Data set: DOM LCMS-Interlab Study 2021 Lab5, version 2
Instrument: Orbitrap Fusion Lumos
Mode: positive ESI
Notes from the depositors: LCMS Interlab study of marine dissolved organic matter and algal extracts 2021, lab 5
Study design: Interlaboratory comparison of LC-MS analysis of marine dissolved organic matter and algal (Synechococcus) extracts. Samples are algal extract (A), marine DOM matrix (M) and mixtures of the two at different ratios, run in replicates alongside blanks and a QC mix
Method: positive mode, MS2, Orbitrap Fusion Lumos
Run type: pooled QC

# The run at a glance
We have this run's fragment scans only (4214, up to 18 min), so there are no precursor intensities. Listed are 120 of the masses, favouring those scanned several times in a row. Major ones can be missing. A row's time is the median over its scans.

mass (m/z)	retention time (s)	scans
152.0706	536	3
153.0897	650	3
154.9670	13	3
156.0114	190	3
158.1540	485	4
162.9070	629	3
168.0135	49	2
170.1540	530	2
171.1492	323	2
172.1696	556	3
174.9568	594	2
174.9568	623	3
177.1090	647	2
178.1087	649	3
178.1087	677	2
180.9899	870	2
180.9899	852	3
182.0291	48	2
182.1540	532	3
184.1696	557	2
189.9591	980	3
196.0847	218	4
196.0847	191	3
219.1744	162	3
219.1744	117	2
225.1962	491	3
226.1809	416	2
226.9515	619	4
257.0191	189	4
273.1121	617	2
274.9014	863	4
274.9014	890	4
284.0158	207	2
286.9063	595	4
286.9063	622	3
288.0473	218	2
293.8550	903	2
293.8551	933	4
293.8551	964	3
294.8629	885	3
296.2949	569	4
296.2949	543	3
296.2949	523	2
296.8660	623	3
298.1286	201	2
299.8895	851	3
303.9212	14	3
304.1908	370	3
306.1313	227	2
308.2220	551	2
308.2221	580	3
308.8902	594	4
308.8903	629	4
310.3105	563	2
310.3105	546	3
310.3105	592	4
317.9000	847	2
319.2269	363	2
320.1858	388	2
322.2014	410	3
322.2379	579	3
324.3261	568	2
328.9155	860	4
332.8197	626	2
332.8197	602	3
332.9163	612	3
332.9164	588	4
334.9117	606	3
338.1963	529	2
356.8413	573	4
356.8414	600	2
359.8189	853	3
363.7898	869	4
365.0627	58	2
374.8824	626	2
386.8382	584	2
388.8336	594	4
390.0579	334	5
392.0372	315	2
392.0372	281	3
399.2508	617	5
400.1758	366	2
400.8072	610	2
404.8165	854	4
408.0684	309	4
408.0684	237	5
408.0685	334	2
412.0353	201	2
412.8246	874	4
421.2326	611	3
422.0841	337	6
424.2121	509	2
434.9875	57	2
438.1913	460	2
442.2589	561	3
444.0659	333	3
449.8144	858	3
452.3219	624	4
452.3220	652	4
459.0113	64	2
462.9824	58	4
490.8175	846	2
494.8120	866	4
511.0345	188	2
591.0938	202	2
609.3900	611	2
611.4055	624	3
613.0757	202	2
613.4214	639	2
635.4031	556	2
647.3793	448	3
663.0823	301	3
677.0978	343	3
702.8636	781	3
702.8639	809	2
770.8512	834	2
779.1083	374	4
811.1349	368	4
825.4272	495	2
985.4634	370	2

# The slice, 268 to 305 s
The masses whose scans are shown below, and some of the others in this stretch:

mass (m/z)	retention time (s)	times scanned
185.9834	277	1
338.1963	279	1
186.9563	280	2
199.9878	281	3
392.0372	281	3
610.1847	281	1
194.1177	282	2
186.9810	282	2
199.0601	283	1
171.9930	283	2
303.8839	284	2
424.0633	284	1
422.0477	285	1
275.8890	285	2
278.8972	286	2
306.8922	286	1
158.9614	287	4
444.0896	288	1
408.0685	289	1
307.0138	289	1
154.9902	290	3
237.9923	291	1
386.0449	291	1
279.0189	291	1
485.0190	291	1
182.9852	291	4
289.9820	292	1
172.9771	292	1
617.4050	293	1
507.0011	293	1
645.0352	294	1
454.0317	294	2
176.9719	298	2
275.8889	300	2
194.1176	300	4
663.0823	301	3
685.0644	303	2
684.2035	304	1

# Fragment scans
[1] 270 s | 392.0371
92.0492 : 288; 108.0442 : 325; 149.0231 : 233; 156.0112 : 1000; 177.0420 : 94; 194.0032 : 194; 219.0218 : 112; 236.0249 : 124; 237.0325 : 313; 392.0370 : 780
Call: Likely formula C16H13N3O5S2 ([M+H]+, ion C16H14N3O5S2+). This scan alone may not settle the call.
Annotated peaks: 92.0492 C6H6N+; 108.0442 C6H6NO+; 149.0231 C8H5O3+; 156.0112 C6H6NO2S+; 194.0032 C9H6O3S+•; 219.0218 C10H7N2O2S+; 236.0249 C10H8N2O3S+•; 237.0325 C10H9N2O3S+; 392.0370 C16H14N3O5S2+ precursor

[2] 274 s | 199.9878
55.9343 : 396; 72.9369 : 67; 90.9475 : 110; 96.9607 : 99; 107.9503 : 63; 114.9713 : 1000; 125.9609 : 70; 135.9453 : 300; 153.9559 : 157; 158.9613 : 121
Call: Reads as inorganic or metal-containing ion.

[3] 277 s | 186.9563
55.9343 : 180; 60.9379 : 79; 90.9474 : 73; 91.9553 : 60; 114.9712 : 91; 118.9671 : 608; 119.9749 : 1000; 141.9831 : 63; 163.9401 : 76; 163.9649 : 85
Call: Reads as inorganic or metal-containing ion.

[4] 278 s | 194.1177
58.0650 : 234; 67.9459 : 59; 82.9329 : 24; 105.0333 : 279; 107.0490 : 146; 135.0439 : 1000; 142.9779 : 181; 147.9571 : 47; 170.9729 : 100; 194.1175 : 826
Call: Likely formula C11H16NO2 ([M]+, ion C11H16NO2+).
Annotated peaks: 58.0650 C3H8N+; 105.0333 C7H5O+; 107.0490 C7H7O+; 135.0439 C8H7O2+; 194.1175 C11H16NO2+ precursor
Ranked candidates for C11H16NO2 [M]+: (4-carboxyphenyl)methyl-trimethylazanium, C[N+](C)(C)Cc1ccc(C(=O)O)cc1 (55%); (3-carboxyphenyl)methyl-trimethylazanium, C[N+](C)(C)Cc1cccc(C(=O)O)c1 (6%); other (39%)

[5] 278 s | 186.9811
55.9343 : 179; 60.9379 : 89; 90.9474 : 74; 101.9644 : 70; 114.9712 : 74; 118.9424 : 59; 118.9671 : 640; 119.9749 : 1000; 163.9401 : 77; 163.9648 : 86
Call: Reads as inorganic or metal-containing ion.

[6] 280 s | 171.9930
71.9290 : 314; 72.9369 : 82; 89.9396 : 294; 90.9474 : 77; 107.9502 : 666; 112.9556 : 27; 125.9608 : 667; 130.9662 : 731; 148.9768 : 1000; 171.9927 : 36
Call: Reads as inorganic or metal-containing ion.

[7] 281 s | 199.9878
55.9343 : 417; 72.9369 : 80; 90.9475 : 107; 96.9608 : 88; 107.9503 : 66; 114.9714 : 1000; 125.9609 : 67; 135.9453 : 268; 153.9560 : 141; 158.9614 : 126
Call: Reads as inorganic or metal-containing ion.

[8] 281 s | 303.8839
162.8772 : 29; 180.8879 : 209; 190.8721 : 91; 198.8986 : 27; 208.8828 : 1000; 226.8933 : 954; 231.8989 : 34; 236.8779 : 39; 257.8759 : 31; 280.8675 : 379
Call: Reads as inorganic or metal-containing ion.

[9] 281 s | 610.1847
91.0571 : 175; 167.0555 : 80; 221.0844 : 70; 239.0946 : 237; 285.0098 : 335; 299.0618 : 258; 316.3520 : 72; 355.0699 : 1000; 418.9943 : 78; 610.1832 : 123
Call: Reads as siloxane background ion.

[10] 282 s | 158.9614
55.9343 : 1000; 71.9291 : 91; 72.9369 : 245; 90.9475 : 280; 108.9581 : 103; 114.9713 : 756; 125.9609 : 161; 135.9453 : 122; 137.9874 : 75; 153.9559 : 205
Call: Reads as salt cluster ion.

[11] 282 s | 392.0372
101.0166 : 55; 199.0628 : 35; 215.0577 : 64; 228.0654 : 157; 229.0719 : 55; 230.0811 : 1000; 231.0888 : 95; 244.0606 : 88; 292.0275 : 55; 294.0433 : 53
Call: Likely formula C16H13N3O5S2 ([M+H]+, ion C16H14N3O5S2+). This scan alone may not settle the call.
Annotated peaks: 101.0166 C3H5N2S+; 228.0654 C13H10NO3+; 230.0811 C13H12NO3+; 244.0606 C13H10NO4+; 292.0275 C13H10NO5S+; 294.0433 C13H12NO5S+

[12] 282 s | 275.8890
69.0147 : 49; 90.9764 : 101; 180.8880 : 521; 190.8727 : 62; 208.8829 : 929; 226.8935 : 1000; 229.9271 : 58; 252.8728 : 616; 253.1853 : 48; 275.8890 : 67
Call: Reads as inorganic or metal-containing ion.

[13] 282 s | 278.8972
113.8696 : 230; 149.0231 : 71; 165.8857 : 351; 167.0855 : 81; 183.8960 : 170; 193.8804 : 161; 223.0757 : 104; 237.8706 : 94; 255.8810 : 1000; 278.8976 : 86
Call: Reads as inorganic or metal-containing ion.

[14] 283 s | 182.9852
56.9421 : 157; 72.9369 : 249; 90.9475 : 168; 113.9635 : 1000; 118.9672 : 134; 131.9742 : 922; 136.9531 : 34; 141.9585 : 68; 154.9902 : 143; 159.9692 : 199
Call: Reads as inorganic or metal-containing ion.

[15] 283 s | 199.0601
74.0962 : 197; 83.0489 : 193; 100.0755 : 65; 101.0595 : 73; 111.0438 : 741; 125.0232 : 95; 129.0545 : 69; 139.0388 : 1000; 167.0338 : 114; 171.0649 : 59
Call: Likely formula C9H10O5 ([M+H]+, ion C9H11O5+).
Annotated peaks: 83.0489 C5H7O+; 101.0595 C5H9O2+; 111.0438 C6H7O2+; 125.0232 C6H5O3+; 129.0545 C6H9O3+; 139.0388 C7H7O3+; 167.0338 C8H7O4+; 171.0649 C8H11O4+

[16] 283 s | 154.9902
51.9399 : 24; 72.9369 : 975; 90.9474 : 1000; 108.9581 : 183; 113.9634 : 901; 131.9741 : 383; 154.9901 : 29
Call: Reads as inorganic or metal-containing ion.

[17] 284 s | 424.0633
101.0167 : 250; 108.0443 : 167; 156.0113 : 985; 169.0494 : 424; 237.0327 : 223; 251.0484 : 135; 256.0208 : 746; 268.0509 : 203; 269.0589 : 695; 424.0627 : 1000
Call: Likely formula C17H17N3O6S2 ([M+H]+, ion C17H18N3O6S2+). Likely class: Benzene and substituted derivatives.
Annotated peaks: 101.0167 C3H5N2S+; 108.0443 C6H6NO+; 156.0113 C6H6NO2S+; 169.0494 C8H9O4+; 237.0327 C10H9N2O3S+; 251.0484 C11H11N2O3S+; 256.0208 C9H10N3O2S2+; 268.0509 C11H12N2O4S+•; 269.0589 C11H13N2O4S+; 424.0627 C17H18N3O6S2+ precursor

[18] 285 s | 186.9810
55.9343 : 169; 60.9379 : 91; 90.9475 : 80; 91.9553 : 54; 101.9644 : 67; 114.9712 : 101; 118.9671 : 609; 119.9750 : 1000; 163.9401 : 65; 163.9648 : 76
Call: Reads as inorganic or metal-containing ion.

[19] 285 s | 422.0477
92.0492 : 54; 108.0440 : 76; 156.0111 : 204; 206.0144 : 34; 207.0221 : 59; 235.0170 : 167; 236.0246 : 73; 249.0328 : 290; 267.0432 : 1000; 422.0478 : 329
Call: Ion formula probably C17H16N3O6S2+.
Annotated peaks: 92.0492 C6H6N+; 108.0440 C6H6NO+; 156.0111 C6H6NO2S+; 235.0170 C10H7N2O3S+; 249.0328 C11H9N2O3S+; 267.0432 C11H11N2O4S+; 422.0478 C17H16N3O6S2+ precursor

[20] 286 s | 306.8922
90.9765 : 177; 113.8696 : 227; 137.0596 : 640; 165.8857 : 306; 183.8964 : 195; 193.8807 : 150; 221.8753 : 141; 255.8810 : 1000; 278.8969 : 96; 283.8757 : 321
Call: Reads as inorganic or metal-containing ion.

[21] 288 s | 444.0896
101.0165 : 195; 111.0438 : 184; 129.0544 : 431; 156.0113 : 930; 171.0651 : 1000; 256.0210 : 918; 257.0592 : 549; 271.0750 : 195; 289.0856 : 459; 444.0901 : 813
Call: Candidate ion formulas, none certain: C17H22N3O7S2+, score 0.64; C25H18NO5S+, score 0.36. The first would be C17H21N3O7S2 as [M+H]+. Assuming C17H22N3O7S2+: peaks explained: 289.0856 C11H17N2O5S+, 271.0750 C11H15N2O4S+, 257.0592 C10H13N2O4S+, 256.0210 C9H10N3O2S2+, 171.0651 C8H11O4+, 156.0113 C6H6NO2S+, 129.0544 C6H9O3+, 111.0438 C6H7O2+, 101.0165 C3H5N2S+.

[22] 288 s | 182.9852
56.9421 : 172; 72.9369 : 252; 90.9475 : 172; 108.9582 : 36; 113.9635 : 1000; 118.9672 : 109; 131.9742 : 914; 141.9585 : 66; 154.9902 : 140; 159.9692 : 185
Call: Reads as inorganic or metal-containing ion.

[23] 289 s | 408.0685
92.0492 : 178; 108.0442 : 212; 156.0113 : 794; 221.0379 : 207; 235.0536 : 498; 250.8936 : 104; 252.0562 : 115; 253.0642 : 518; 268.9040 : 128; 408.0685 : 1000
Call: Ion formula probably C17H18N3O5S2+.
Annotated peaks: 92.0492 C6H6N+; 108.0442 C6H6NO+; 156.0113 C6H6NO2S+; 221.0379 C10H9N2O2S+; 235.0536 C11H11N2O2S+; 252.0562 C11H12N2O3S+•; 253.0642 C11H13N2O3S+; 408.0685 C17H18N3O5S2+ precursor

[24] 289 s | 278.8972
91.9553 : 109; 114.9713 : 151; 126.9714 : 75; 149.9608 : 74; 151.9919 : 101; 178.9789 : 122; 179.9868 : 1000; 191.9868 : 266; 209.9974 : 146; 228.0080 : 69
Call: Reads as inorganic or metal-containing ion.

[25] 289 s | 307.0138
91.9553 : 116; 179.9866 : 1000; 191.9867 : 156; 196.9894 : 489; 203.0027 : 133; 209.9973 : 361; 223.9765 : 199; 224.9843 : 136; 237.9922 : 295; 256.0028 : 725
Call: Probably not a sample metabolite as such: iron adduct ion, FeC12H13NO5+.

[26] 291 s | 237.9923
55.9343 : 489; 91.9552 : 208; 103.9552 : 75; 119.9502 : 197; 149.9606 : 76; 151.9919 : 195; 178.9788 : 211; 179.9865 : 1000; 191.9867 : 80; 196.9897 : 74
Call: Reads as inorganic or metal-containing ion.

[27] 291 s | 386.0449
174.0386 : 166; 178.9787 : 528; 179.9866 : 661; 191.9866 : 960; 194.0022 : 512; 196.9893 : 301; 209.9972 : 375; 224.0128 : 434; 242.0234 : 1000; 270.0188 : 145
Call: No annotation.

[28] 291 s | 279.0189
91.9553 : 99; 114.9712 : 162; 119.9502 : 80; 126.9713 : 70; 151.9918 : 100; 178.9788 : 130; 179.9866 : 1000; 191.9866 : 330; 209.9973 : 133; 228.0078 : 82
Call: Reads as inorganic or metal-containing ion.

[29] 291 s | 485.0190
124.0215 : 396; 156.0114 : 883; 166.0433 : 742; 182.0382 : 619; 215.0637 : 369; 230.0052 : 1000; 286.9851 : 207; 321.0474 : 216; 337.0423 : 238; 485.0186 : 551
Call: Unassigned.

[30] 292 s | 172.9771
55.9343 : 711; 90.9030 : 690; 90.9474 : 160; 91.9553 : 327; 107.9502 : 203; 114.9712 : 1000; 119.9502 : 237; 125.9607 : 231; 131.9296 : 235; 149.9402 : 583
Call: Reads as inorganic or metal-containing ion.

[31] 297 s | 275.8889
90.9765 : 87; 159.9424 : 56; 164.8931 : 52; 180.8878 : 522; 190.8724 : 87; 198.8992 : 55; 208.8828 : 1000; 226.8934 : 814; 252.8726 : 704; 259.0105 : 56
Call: Reads as inorganic or metal-containing ion.

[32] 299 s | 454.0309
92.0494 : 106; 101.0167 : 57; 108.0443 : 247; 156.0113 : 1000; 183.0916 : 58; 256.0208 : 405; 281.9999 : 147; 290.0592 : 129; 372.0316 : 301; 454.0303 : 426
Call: Reads as inorganic or metal-containing ion. This scan alone may not settle the call.

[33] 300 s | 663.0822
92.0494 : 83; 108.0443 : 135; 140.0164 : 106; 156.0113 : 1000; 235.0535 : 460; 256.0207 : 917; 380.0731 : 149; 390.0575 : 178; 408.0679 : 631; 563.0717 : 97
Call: Low-mass fragments fit 108.0443 C6H6NO+, 92.0494 C6H6N+.

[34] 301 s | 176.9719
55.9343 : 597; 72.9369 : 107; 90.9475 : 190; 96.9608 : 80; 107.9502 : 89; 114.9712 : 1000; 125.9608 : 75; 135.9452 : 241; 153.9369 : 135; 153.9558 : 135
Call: Reads as inorganic or metal-containing ion.

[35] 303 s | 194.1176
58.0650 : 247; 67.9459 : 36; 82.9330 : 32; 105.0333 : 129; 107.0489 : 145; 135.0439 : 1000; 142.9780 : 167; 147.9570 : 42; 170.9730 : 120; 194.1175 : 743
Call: Likely formula C11H16NO2 ([M]+, ion C11H16NO2+).
Annotated peaks: 58.0650 C3H8N+; 105.0333 C7H5O+; 107.0489 C7H7O+; 135.0439 C8H7O2+; 194.1175 C11H16NO2+ precursor
Ranked candidates for C11H16NO2 [M]+: (4-carboxyphenyl)methyl-trimethylazanium, C[N+](C)(C)Cc1ccc(C(=O)O)cc1 (55%); (3-carboxyphenyl)methyl-trimethylazanium, C[N+](C)(C)Cc1cccc(C(=O)O)c1 (6%); other (39%)

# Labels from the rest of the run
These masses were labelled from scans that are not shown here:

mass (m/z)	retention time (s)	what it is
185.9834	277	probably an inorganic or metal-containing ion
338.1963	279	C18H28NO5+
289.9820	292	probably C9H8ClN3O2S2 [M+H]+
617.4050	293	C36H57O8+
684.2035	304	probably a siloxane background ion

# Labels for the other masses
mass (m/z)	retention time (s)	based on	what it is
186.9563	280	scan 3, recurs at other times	probably an inorganic or metal-containing ion (perhaps background, or a peak's tail)
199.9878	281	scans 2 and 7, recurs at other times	probably an inorganic or metal-containing ion (perhaps background, or a peak's tail)
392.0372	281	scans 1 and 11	probably C16H13N3O5S2 [M+H]+
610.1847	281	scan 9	probably a siloxane background ion
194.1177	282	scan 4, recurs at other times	probably C11H16NO2 [M]+ (perhaps background, or a peak's tail)
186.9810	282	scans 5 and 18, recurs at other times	probably an inorganic or metal-containing ion (perhaps background, or a peak's tail)
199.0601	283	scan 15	probably C9H10O5 [M+H]+
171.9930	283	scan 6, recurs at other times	probably an inorganic or metal-containing ion (perhaps background, or a peak's tail)
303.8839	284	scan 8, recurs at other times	probably an inorganic or metal-containing ion (perhaps background, or a peak's tail)
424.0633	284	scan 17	probably C17H17N3O6S2 [M+H]+
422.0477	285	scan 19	tentatively C17H16N3O6S2+
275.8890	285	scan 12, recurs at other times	probably an inorganic or metal-containing ion (perhaps background, or a peak's tail)
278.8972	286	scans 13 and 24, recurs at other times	probably an inorganic or metal-containing ion (perhaps background, or a peak's tail)
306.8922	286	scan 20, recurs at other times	probably an inorganic or metal-containing ion (perhaps background, or a peak's tail)
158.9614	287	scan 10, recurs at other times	probably a salt cluster ion (perhaps background, or a peak's tail)
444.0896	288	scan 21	not assigned
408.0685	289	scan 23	tentatively C17H18N3O5S2+
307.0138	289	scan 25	probably an iron adduct ion
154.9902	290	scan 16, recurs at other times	probably an inorganic or metal-containing ion (perhaps background, or a peak's tail)
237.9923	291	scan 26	probably an inorganic or metal-containing ion
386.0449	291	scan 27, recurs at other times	not assigned (perhaps background, or a peak's tail)
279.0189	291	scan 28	probably an inorganic or metal-containing ion
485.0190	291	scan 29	not assigned
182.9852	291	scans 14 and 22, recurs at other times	probably an inorganic or metal-containing ion (perhaps background, or a peak's tail)
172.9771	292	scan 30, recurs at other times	probably an inorganic or metal-containing ion (perhaps background, or a peak's tail)
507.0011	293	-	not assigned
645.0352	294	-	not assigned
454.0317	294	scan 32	probably an inorganic or metal-containing ion
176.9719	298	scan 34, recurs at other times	probably an inorganic or metal-containing ion (perhaps background, or a peak's tail)
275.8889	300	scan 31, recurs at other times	probably an inorganic or metal-containing ion (perhaps background, or a peak's tail)
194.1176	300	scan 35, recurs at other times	probably C11H16NO2 [M]+ (perhaps background, or a peak's tail)
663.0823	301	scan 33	not assigned
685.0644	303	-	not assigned